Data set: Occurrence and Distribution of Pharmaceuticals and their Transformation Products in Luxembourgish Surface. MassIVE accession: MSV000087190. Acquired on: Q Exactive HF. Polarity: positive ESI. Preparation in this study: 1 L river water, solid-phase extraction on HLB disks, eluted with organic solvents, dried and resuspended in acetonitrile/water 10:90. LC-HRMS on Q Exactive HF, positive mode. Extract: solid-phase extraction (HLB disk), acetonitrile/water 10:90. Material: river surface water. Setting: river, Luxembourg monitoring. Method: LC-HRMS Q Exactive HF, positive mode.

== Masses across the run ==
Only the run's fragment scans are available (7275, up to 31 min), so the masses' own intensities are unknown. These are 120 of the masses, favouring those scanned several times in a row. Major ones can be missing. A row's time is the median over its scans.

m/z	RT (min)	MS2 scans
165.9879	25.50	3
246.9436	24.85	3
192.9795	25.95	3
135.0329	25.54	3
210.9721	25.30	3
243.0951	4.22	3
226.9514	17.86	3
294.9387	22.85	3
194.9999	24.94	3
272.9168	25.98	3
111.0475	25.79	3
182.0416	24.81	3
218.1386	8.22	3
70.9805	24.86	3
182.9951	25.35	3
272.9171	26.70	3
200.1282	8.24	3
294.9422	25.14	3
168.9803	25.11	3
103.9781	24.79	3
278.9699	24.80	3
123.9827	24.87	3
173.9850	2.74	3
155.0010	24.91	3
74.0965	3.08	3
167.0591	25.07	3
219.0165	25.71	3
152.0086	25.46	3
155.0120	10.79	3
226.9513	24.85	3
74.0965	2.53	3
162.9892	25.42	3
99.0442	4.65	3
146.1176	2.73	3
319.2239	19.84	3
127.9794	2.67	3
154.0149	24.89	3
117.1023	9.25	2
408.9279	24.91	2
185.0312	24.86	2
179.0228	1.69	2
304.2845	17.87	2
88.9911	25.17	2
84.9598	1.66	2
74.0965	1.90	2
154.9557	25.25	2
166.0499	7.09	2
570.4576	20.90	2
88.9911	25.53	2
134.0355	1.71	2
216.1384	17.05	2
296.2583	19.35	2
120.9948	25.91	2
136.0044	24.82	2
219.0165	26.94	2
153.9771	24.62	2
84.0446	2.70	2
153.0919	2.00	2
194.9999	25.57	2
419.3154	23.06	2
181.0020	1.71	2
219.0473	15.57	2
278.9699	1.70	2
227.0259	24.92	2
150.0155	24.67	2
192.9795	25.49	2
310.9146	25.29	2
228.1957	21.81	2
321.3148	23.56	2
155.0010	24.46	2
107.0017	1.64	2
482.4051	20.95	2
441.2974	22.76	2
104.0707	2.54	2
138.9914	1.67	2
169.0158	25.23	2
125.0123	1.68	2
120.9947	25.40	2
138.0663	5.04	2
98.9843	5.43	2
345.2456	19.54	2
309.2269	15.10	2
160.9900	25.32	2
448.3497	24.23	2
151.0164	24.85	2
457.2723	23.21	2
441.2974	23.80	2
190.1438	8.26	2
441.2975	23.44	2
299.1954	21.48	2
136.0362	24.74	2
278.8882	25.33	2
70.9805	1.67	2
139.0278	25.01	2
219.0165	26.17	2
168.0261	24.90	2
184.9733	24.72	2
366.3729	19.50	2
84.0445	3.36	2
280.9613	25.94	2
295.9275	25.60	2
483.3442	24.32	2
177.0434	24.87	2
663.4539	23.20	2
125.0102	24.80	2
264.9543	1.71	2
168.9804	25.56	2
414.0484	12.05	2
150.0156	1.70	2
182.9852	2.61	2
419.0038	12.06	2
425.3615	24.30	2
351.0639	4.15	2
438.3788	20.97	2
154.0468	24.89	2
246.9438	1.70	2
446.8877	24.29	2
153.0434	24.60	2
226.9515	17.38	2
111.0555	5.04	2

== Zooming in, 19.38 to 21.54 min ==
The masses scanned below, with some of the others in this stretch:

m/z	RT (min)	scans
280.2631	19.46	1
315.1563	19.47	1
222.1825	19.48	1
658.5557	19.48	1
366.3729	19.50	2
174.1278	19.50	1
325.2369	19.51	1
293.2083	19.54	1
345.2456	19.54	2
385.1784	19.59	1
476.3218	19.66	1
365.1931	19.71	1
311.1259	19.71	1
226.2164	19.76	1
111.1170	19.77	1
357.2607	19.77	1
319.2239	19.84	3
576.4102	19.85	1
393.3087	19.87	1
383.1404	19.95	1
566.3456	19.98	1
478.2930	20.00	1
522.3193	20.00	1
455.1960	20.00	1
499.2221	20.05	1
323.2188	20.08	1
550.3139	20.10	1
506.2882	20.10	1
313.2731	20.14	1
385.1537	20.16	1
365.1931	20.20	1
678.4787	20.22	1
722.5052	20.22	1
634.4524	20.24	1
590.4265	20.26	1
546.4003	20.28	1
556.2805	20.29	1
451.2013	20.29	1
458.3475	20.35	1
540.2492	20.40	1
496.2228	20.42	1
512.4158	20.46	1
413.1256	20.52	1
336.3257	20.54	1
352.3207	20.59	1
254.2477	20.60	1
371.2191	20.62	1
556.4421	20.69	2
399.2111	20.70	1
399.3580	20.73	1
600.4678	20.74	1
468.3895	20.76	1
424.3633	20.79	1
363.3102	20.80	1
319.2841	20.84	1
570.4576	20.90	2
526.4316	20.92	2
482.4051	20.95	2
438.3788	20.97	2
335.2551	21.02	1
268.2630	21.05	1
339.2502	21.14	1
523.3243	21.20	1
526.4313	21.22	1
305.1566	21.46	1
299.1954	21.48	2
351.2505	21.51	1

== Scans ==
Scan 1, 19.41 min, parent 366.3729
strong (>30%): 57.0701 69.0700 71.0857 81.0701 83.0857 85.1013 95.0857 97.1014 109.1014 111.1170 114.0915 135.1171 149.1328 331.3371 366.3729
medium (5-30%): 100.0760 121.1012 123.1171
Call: Likely formula C24H47NO ([M+H]+, ion C24H48NO+). Estimated probability 0.95. Class: Fatty Acyls.
Peak assignments: 366.3729 = C24H48NO+ precursor | 331.3371 = C24H43+ loss of H2O + NH3 | 149.1328 = C11H17+ | 135.1171 = C10H15+ | 123.1171 = C9H15+ | 121.1012 = C9H13+ | 114.0915 = C6H12NO+ | 111.1170 = C8H15+ | 109.1014 = C8H13+ | 100.0760 = C5H10NO+ | 97.1014 = C7H13+ | 95.0857 = C7H11+ | 85.1013 = C6H13+ | 83.0857 = C6H11+ | 81.0701 = C6H9+ | 71.0857 = C5H11+ | 69.0700 = C5H9+ | 57.0701 = C4H9+

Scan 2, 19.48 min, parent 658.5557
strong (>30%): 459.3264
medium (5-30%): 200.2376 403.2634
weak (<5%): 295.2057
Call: Formula candidates: C45H72NO2+, score 0.88. Top candidate: [M+NH4]+ of C45H68O2. Under C45H72NO2+: fragments: 459.3264 C32H43O2+, 403.2634 C28H35O2+, 295.2057 C21H27O+, 200.2376 C13H30N+.

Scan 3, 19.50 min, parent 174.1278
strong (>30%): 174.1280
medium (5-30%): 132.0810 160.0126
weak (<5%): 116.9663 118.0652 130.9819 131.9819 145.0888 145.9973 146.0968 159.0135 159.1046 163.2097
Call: [M+H]+ of C12H15N; best candidate, uncertain: 2,2,4-Trimethyl-1,2-dihydroquinoline, CC1=CC(C)(C)Nc2ccccc21. Estimated probability 0.67.
Possible structures for C12H15N [M+H]+ (probability): 67% 2,2,4-Trimethyl-1,2-dihydroquinoline, CC1=CC(C)(C)Nc2ccccc21 | 33% something else
Peak assignments: 174.1280 = C12H16N+ precursor | 159.1046 = C11H13N+• | 146.0968 = C10H12N+ loss of C2H4 | 145.0888 = C10H11N+• | 132.0810 = C9H10N+ loss of C3H6 | 118.0652 = C8H8N+ loss of C4H8

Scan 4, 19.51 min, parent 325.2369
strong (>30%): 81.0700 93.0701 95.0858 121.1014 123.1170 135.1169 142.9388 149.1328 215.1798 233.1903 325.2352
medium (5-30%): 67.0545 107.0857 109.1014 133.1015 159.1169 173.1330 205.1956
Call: Likely the lipid MG 16:3 (C19H32O4, [M+H]+). Estimated probability 0.86.
Peak assignments: 325.2352 = C19H33O4+ precursor | 233.1903 = C16H25O+ loss of C3H8O3 | 215.1798 = C16H23+ | 205.1956 = C15H25+ loss of C4H8O4 | 173.1330 = C13H17+ | 159.1169 = C12H15+ | 149.1328 = C11H17+ loss of C8H16O4 | 135.1169 = C10H15+ loss of C9H18O4 | 133.1015 = C10H13+ loss of C9H20O4 | 123.1170 = C9H15+ | 121.1014 = C9H13+ | 109.1014 = C8H13+ | 107.0857 = C8H11+ | 95.0858 = C7H11+ | 93.0701 = C7H9+ | 81.0700 = C6H9+ | 67.0545 = C5H7+

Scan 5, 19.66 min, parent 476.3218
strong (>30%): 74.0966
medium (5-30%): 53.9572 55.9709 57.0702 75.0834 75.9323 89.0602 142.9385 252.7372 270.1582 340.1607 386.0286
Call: Fragments with one fitting formula: 89.0602 C4H9O2+, 74.0966 C4H12N+, 57.0702 C4H9+. Formula candidates: C24H46NO8+, score 0.25.

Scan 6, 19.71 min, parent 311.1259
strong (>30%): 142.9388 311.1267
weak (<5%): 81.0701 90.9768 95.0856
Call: Formula candidates: C13H28O2PS2+, score 0.11.

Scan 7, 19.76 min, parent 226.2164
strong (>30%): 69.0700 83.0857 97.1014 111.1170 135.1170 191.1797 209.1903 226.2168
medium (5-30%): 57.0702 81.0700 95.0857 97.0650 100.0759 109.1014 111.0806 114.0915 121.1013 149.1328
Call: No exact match. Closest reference: FA 18:1 amide ([M+H]+ 282.2791), shifted by -56.0626 (-C4H8). 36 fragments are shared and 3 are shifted. Ion C14H28NO+, neutral C14H27NO. Probably C4H8 fewer (shorter chain); the site is not known.
Peak assignments: 226.2168 = C14H28NO+ precursor | 209.1903 = C14H25O+ loss of NH3 | 191.1797 = C14H23+ loss of H2O + NH3 | 149.1328 = C11H17+ | 121.1013 = C9H13+ | 114.0915 = C6H12NO+ loss of C8H16 | 111.1170 = C8H15+ loss of C6H13NO | 111.0806 = C7H11O+ loss of C7H17N | 109.1014 = C8H13+ loss of C6H15NO | 100.0759 = C5H10NO+ loss of C9H18 | 97.1014 = C7H13+ loss of C7H15NO | 97.0650 = C6H9O+ loss of C8H19N | 95.0857 = C7H11+ loss of C7H17NO | 83.0857 = C6H11+ loss of C8H17NO | 81.0700 = C6H9+ loss of C8H19NO | 69.0700 = C5H9+ loss of C9H19NO | 57.0702 = C4H9+ loss of C10H19NO

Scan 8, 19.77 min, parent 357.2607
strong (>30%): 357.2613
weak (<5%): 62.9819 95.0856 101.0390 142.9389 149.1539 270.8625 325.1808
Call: Ion formula C18H38NaO5+; adduct and structure open. Another ion of the same compound would help confirm this.

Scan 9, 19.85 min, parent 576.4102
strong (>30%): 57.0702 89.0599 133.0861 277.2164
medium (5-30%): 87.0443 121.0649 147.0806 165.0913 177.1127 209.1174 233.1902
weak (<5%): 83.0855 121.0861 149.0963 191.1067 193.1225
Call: [M+NH4]+ of C30H54O9; best candidate, uncertain: Anapoe-X-114, CC(C)(C)CC(C)(C)c1ccc(OCCOCCOCCOCCOCCOCCOCCOCCO)cc1. Estimated probability 0.52.
Possible structures for C30H54O9 [M+NH4]+ (probability): 52% Anapoe-X-114, CC(C)(C)CC(C)(C)c1ccc(OCCOCCOCCOCCOCCOCCOCCOCCO)cc1 | 11% CCCCCCCCc1ccc(OCCOCCOCCOCCOCCOCCOCCOCCO)cc1 | 37% something else
Peak assignments: 277.2164 = C18H29O2+ | 233.1902 = C16H25O+ | 209.1174 = C12H17O3+ | 177.1127 = C8H17O4+ | 165.0913 = C10H13O2+ | 149.0963 = C10H13O+ | 147.0806 = C10H11O+ | 133.0861 = C6H13O3+ | 121.0649 = C8H9O+ | 89.0599 = C4H9O2+ | 87.0443 = C4H7O2+ | 57.0702 = C4H9+

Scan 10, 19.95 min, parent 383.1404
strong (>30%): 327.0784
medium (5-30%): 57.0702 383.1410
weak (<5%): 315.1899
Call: Best ion formula, uncertain: C22H24O4P+. Estimated probability 0.63.
Possible structures for C22H23O4P [M+H]+ (probability): 46% (2-tert-butylphenyl) diphenyl phosphate, CC(C)(C)c1ccccc1OP(=O)(Oc1ccccc1)Oc1ccccc1 | 5% (4-tert-butylphenyl) diphenyl phosphate, CC(C)(C)c1ccc(OP(=O)(Oc2ccccc2)Oc2ccccc2)cc1 | 49% something else
Peak assignments: 383.1410 = C22H24O4P+ precursor | 327.0784 = C18H16O4P+ loss of C4H8 | 57.0702 = C4H9+

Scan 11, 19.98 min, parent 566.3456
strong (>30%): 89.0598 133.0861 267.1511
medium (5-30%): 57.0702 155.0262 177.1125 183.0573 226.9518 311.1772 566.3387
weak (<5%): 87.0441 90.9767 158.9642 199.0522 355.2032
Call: Fragments with one fitting formula: 89.0598 C4H9O2+, 57.0702 C4H9+. Commonly read as 89.0598 (polyethylene glycol unit), though other structures fit.

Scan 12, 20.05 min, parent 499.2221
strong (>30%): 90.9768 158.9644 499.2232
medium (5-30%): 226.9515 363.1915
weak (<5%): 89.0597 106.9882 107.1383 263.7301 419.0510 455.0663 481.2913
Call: Best ion formula, uncertain: C24H41ClKO6+. Another ion of the same compound would help confirm this.

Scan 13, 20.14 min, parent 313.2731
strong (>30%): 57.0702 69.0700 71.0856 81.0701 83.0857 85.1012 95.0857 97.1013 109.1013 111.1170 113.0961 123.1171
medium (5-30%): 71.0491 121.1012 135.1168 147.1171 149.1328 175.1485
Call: Ion formula C19H37O3+; adduct and structure open. Estimated probability 1.00. Class: Fatty Acyls.
Peak assignments: 149.1328 = C11H17+ | 147.1171 = C11H15+ | 135.1168 = C10H15+ | 123.1171 = C9H15+ loss of C10H22O3 | 121.1012 = C9H13+ | 113.0961 = C7H13O+ | 111.1170 = C8H15+ | 109.1013 = C8H13+ | 97.1013 = C7H13+ | 95.0857 = C7H11+ | 85.1012 = C6H13+ | 83.0857 = C6H11+ | 81.0701 = C6H9+ | 71.0856 = C5H11+ | 71.0491 = C4H7O+ | 69.0700 = C5H9+ | 57.0702 = C4H9+

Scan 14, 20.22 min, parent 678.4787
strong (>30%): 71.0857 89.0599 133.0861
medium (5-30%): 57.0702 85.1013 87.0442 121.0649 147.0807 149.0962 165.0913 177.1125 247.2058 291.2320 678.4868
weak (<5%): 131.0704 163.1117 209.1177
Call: Likely formula C35H64O11 ([M+NH4]+, ion C35H68NO11+). Estimated probability 0.99. Class: Phenol ethers.
Possible structures for C35H64O11 [M+NH4]+ (probability): 29% CCCCCCCCCc1ccc(OCCOCCOCCOCCOCCOCCOCCOCCOCCOCCO)cc1 | 14% CCCCCCC(C)(C)c1ccc(OCCOCCOCCOCCOCCOCCOCCOCCOCCOCCO)cc1 | 6% CC(C)C(C)CC(C)(C)c1ccc(OCCOCCOCCOCCOCCOCCOCCOCCOCCOCCO)cc1 | 3% CC(C)CCCCCCc1ccc(OCCOCCOCCOCCOCCOCCOCCOCCOCCOCCO)cc1 | 48% something else
Peak assignments: 678.4868 = C35H68NO11+ precursor | 291.2320 = C19H31O2+ | 247.2058 = C17H27O+ | 177.1125 = C8H17O4+ | 165.0913 = C10H13O2+ | 149.0962 = C10H13O+ | 147.0807 = C10H11O+ | 133.0861 = C6H13O3+ | 121.0649 = C8H9O+ | 89.0599 = C4H9O2+ | 87.0442 = C4H7O2+ | 85.1013 = C6H13+ | 71.0857 = C5H11+ | 57.0702 = C4H9+

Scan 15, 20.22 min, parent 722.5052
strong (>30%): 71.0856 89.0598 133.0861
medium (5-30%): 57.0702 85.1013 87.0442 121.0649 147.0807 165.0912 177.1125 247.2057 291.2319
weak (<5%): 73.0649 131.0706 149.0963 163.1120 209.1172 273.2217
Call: [M+NH4]+ of C37H68O12; a weak lead is CCCCCCCCCc1ccc(OCCOCCOCCOCCOCCOCCOCCOCCOCCOCCOCCO)cc1 or something close to it. Estimated probability 0.53. Class: Phenol ethers.
Possible structures for C37H68O12 [M+NH4]+ (probability): 37% CCCCCCCCCc1ccc(OCCOCCOCCOCCOCCOCCOCCOCCOCCOCCOCCO)cc1 | 11% CCCCCCC(C)(C)c1ccc(OCCOCCOCCOCCOCCOCCOCCOCCOCCOCCOCCO)cc1 | 6% CCC(C)CCC(CC)c1ccc(OCCOCCOCCOCCOCCOCCOCCOCCOCCOCCOCCO)cc1 | 46% something else
Peak assignments: 291.2319 = C19H31O2+ | 247.2057 = C17H27O+ | 177.1125 = C8H17O4+ | 165.0912 = C10H13O2+ | 149.0963 = C10H13O+ | 147.0807 = C10H11O+ | 133.0861 = C6H13O3+ | 131.0706 = C6H11O3+ | 121.0649 = C8H9O+ | 89.0598 = C4H9O2+ | 87.0442 = C4H7O2+ | 85.1013 = C6H13+ | 71.0856 = C5H11+ | 57.0702 = C4H9+

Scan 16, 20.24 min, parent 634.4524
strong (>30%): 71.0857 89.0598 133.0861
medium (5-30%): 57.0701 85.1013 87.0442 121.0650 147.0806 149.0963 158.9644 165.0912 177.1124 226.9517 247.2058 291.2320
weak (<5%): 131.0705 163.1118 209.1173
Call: [M+NH4]+, C33H60O10, c1cc(CCCCCCCCC)ccc1OCCOCCOCCOCCOCCOCCOCCOCCOCCO, Nonoxynol-9 [level 2] Regioisomers cannot be ruled out by MS2. Belongs to Phenol ethers.
Peak assignments: 291.2320 = C19H31O2+ | 247.2058 = C17H27O+ | 209.1173 = C12H17O3+ | 177.1124 = C8H17O4+ | 165.0912 = C10H13O2+ | 163.1118 = C11H15O+ | 149.0963 = C10H13O+ | 147.0806 = C10H11O+ | 133.0861 = C6H13O3+ | 131.0705 = C6H11O3+ | 121.0650 = C8H9O+ | 89.0598 = C4H9O2+ | 87.0442 = C4H7O2+ | 85.1013 = C6H13+ | 71.0857 = C5H11+ | 57.0701 = C4H9+

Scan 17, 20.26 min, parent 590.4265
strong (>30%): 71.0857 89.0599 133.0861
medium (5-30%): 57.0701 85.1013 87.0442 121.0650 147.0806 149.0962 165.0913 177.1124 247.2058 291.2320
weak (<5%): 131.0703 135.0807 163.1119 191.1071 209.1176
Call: Level 3: related to the [M+NH4]+ ion of Nonoxynol-9, CCCCCCCCCc1ccc(OCCOCCOCCOCCOCCOCCOCCOCCOCCO)cc1, with -C2H4O (-44.0262 Da). 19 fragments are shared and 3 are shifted. Ion C31H60NO9+, neutral C31H56O9.
Peak assignments: 291.2320 = C19H31O2+ | 247.2058 = C17H27O+ | 209.1176 = C12H17O3+ | 191.1071 = C12H15O2+ | 165.0913 = C10H13O2+ | 163.1119 = C11H15O+ | 149.0962 = C10H13O+ | 147.0806 = C10H11O+ | 135.0807 = C9H11O+ | 131.0703 = C6H11O3+ | 121.0650 = C8H9O+ | 87.0442 = C4H7O2+ | 85.1013 = C6H13+ | 71.0857 = C5H11+ | 57.0701 = C4H9+

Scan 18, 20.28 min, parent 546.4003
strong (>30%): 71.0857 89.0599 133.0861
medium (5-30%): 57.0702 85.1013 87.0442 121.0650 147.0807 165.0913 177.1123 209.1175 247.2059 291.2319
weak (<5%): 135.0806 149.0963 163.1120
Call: Likely formula C29H52O8 ([M+NH4]+, ion C29H56NO8+). Estimated probability 0.98. Class: Phenol ethers.
Possible structures for C29H52O8 [M+NH4]+ (probability): 49% CCCCCCCCCc1ccc(OCCOCCOCCOCCOCCOCCOCCO)cc1 | 6% CCCCCCC(C)(C)c1ccc(OCCOCCOCCOCCOCCOCCOCCO)cc1 | 5% CCC(C)CCC(CC)c1ccc(OCCOCCOCCOCCOCCOCCOCCO)cc1 | 3% CC(C)CCCCCCc1ccc(OCCOCCOCCOCCOCCOCCOCCO)cc1 | 37% something else
Peak assignments: 291.2319 = C19H31O2+ | 247.2059 = C17H27O+ | 209.1175 = C12H17O3+ | 165.0913 = C10H13O2+ | 147.0807 = C10H11O+ | 121.0650 = C8H9O+ | 87.0442 = C4H7O2+ | 85.1013 = C6H13+ | 71.0857 = C5H11+ | 57.0702 = C4H9+

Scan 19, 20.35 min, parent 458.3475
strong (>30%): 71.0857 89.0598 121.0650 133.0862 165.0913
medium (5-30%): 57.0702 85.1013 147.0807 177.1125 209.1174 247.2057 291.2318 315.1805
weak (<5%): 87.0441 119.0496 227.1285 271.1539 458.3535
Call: [M+NH4]+ of C25H44O6; a weak lead is CCCCCCCCCc1ccc(OCCOCCOCCOCCOCCO)cc1 or something close to it. Estimated probability 0.51. Class: Benzene and substituted derivatives.
Possible structures for C25H44O6 [M+NH4]+ (probability): 17% CCCCCCCCCc1ccc(OCCOCCOCCOCCOCCO)cc1 | 13% CCCCCCC(C)(C)c1ccc(OCCOCCOCCOCCOCCO)cc1 | 70% something else
Peak assignments: 458.3535 = C25H48NO6+ precursor | 315.1805 = C16H27O6+ loss of C9H21N | 247.2057 = C17H27O+ | 209.1174 = C12H17O3+ | 165.0913 = C10H13O2+ | 147.0807 = C10H11O+ | 121.0650 = C8H9O+ | 85.1013 = C6H13+ | 71.0857 = C5H11+ | 57.0702 = C4H9+

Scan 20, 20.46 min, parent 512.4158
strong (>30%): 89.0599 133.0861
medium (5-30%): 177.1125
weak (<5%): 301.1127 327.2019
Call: Likely formula C26H54O8 ([M+NH4]+, ion C26H58NO8+). Estimated probability 0.93. Class: Organooxygen compounds.
Possible structures for C26H54O8 [M+NH4]+ (probability): 32% Dodecylheptaglycol, CCCCCCCCCCCCOCCOCCOCCOCCOCCOCCOCCO | 4% CCCCCCCCCCC(C)OCCOCCOCCOCCOCCOCCOCCO (in silico) | 64% something else
Peak assignments: 177.1125 = C8H17O4+ | 133.0861 = C6H13O3+ | 89.0599 = C4H9O2+

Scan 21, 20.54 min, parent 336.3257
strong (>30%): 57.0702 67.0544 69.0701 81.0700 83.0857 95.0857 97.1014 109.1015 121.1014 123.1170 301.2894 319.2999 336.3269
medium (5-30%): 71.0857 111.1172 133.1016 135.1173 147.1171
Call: Likely formula C22H41NO ([M+H]+, ion C22H42NO+). Estimated probability 0.93.
Peak assignments: 336.3269 = C22H42NO+ precursor | 319.2999 = C22H39O+ loss of NH3 | 301.2894 = C22H37+ loss of H2O + NH3 | 147.1171 = C11H15+ | 135.1173 = C10H15+ | 133.1016 = C10H13+ | 123.1170 = C9H15+ | 121.1014 = C9H13+ | 111.1172 = C8H15+ | 109.1015 = C8H13+ | 97.1014 = C7H13+ | 95.0857 = C7H11+ | 83.0857 = C6H11+ | 81.0700 = C6H9+ | 71.0857 = C5H11+ | 69.0701 = C5H9+ | 67.0544 = C5H7+ | 57.0702 = C4H9+

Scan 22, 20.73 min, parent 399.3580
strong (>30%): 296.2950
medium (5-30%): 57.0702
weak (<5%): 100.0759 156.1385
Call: Likely formula C23H46N2O3 ([M+H]+, ion C23H47N2O3+). Estimated probability 0.96.
Possible structures for C23H46N2O3 [M+H]+ (probability): 49% pendecamaine, CCCCCCCCCCCCCCCC(=O)NCCC[N+](C)(C)CC(=O)[O-] | 51% something else
Peak assignments: 296.2950 = C19H38NO+ loss of C4H9NO2 | 57.0702 = C4H9+

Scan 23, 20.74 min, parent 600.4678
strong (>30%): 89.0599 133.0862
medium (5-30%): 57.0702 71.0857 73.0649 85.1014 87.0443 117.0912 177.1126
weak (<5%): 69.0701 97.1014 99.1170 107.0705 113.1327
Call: Neutral formula C30H62O10 ([M+NH4]+); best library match Polidocanol, SMILES CCCCCCCCCCCCOCCOCCOCCOCCOCCOCCOCCOCCOCCO. Branching and double-bond position are not determined by this spectrum. Class: Organic oxygen compounds > Organooxygen compounds.
Peak assignments: 177.1126 = C8H17O4+ | 133.0862 = C6H13O3+ | 117.0912 = C6H13O2+ | 113.1327 = C8H17+ | 107.0705 = C4H11O3+ | 99.1170 = C7H15+ | 97.1014 = C7H13+ | 89.0599 = C4H9O2+ | 87.0443 = C4H7O2+ | 85.1014 = C6H13+ | 73.0649 = C4H9O+ | 71.0857 = C5H11+ | 69.0701 = C5H9+ | 57.0702 = C4H9+

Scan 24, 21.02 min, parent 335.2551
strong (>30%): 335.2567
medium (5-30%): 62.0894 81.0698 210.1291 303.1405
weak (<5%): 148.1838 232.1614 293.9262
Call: Best ion formula, uncertain: C19H36NaO3+.

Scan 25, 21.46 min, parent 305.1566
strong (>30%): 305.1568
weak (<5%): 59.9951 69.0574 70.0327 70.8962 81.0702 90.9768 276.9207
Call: Best ion formula, uncertain: C12H26NaO7+. Another ion of the same compound would help confirm this.

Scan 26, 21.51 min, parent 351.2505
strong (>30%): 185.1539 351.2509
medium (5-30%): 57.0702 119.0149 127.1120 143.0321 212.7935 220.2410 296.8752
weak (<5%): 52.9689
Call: Fragments with one fitting formula: 127.1120 C8H15O+, 57.0702 C4H9+. Formula candidates: C19H36NaO4+, score 0.13.

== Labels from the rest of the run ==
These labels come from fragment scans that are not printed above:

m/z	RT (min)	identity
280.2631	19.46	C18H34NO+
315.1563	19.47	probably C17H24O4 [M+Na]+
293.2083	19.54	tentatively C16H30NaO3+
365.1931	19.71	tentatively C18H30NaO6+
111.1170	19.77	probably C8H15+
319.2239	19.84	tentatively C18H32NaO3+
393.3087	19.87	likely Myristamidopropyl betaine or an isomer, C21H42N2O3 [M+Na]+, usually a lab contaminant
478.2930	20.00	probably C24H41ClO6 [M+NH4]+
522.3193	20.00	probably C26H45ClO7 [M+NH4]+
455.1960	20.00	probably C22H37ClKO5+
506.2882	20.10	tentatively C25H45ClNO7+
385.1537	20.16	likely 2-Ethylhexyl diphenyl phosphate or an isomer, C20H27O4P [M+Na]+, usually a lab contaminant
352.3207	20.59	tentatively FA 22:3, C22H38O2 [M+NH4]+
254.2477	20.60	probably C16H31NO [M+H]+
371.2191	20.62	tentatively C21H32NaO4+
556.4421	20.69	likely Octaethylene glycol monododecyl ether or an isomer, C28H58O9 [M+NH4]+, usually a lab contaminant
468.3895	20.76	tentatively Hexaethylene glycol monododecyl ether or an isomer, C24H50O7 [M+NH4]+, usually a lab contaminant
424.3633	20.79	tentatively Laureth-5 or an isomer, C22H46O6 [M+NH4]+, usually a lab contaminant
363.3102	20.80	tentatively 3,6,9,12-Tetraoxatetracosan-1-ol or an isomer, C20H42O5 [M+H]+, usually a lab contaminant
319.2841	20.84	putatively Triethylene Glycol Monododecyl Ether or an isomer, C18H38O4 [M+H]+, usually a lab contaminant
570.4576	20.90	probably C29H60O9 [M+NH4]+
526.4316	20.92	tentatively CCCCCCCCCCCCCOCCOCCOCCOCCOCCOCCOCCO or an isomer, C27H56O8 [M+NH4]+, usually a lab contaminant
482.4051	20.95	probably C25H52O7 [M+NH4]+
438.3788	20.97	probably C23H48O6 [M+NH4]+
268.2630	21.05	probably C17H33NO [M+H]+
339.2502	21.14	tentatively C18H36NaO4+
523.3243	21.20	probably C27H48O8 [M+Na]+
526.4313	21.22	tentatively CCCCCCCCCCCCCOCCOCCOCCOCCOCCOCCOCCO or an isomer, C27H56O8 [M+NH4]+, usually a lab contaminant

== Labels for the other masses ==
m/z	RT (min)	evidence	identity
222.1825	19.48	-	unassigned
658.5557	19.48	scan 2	unassigned
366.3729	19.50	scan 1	probably C24H47NO [M+H]+
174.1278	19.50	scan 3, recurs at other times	tentatively 2,2,4-Trimethyl-1,2-dihydroquinoline, C12H15N [M+H]+, usually a lab contaminant (perhaps background, or a peak's tail)
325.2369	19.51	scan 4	likely MG 16:3, C19H32O4 [M+H]+
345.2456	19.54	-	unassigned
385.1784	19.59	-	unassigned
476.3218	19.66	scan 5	unassigned
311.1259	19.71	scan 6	unassigned
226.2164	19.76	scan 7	probably C14H27NO [M+H]+
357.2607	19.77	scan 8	probably C18H38NaO5+
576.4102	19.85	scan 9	tentatively Anapoe-X-114, C30H54O9 [M+NH4]+, usually a lab contaminant
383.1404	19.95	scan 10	tentatively C22H24O4P+
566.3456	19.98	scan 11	unassigned
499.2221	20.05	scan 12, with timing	probably [M+K]+ of the molecule that gives 478.2930 (C24H41ClO6)
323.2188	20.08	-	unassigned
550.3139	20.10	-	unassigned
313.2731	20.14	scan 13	C19H37O3+
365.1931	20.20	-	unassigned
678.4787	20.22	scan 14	probably C35H64O11 [M+NH4]+, in a PEG-type series, so probably a contaminant
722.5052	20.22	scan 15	tentatively CCCCCCCCCc1ccc(OCCOCCOCCOCCOCCOCCOCCOCCOCCOCCOCCO)cc1 or an isomer, C37H68O12 [M+NH4]+, usually a lab contaminant
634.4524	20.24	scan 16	putatively Nonoxynol-9, C33H60O10 [M+NH4]+, usually a lab contaminant
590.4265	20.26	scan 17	probably C31H56O9 [M+NH4]+, in a PEG-type series, so probably a contaminant
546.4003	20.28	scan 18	probably C29H52O8 [M+NH4]+, in a PEG-type series, so probably a contaminant
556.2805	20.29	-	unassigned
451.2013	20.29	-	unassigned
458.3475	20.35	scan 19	tentatively CCCCCCCCCc1ccc(OCCOCCOCCOCCOCCO)cc1 or an isomer, C25H44O6 [M+NH4]+, usually a lab contaminant
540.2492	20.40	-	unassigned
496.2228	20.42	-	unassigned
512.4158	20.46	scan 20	probably C26H54O8 [M+NH4]+, in a PEG-type series, so probably a contaminant
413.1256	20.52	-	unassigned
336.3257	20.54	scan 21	probably C22H41NO [M+H]+
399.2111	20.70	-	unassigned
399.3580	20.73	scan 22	probably C23H46N2O3 [M+H]+
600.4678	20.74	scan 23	putatively Polidocanol or an isomer, C30H62O10 [M+NH4]+, usually a lab contaminant
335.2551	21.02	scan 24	tentatively C19H36NaO3+
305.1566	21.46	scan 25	tentatively C12H26NaO7+
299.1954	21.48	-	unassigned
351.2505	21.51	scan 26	unassigned

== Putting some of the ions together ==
- At 20.00 min, 2 masses probably come from one molecule, C24H41ClO6: 478.2930 [M+NH4]+ and 499.2221 [M+K]+.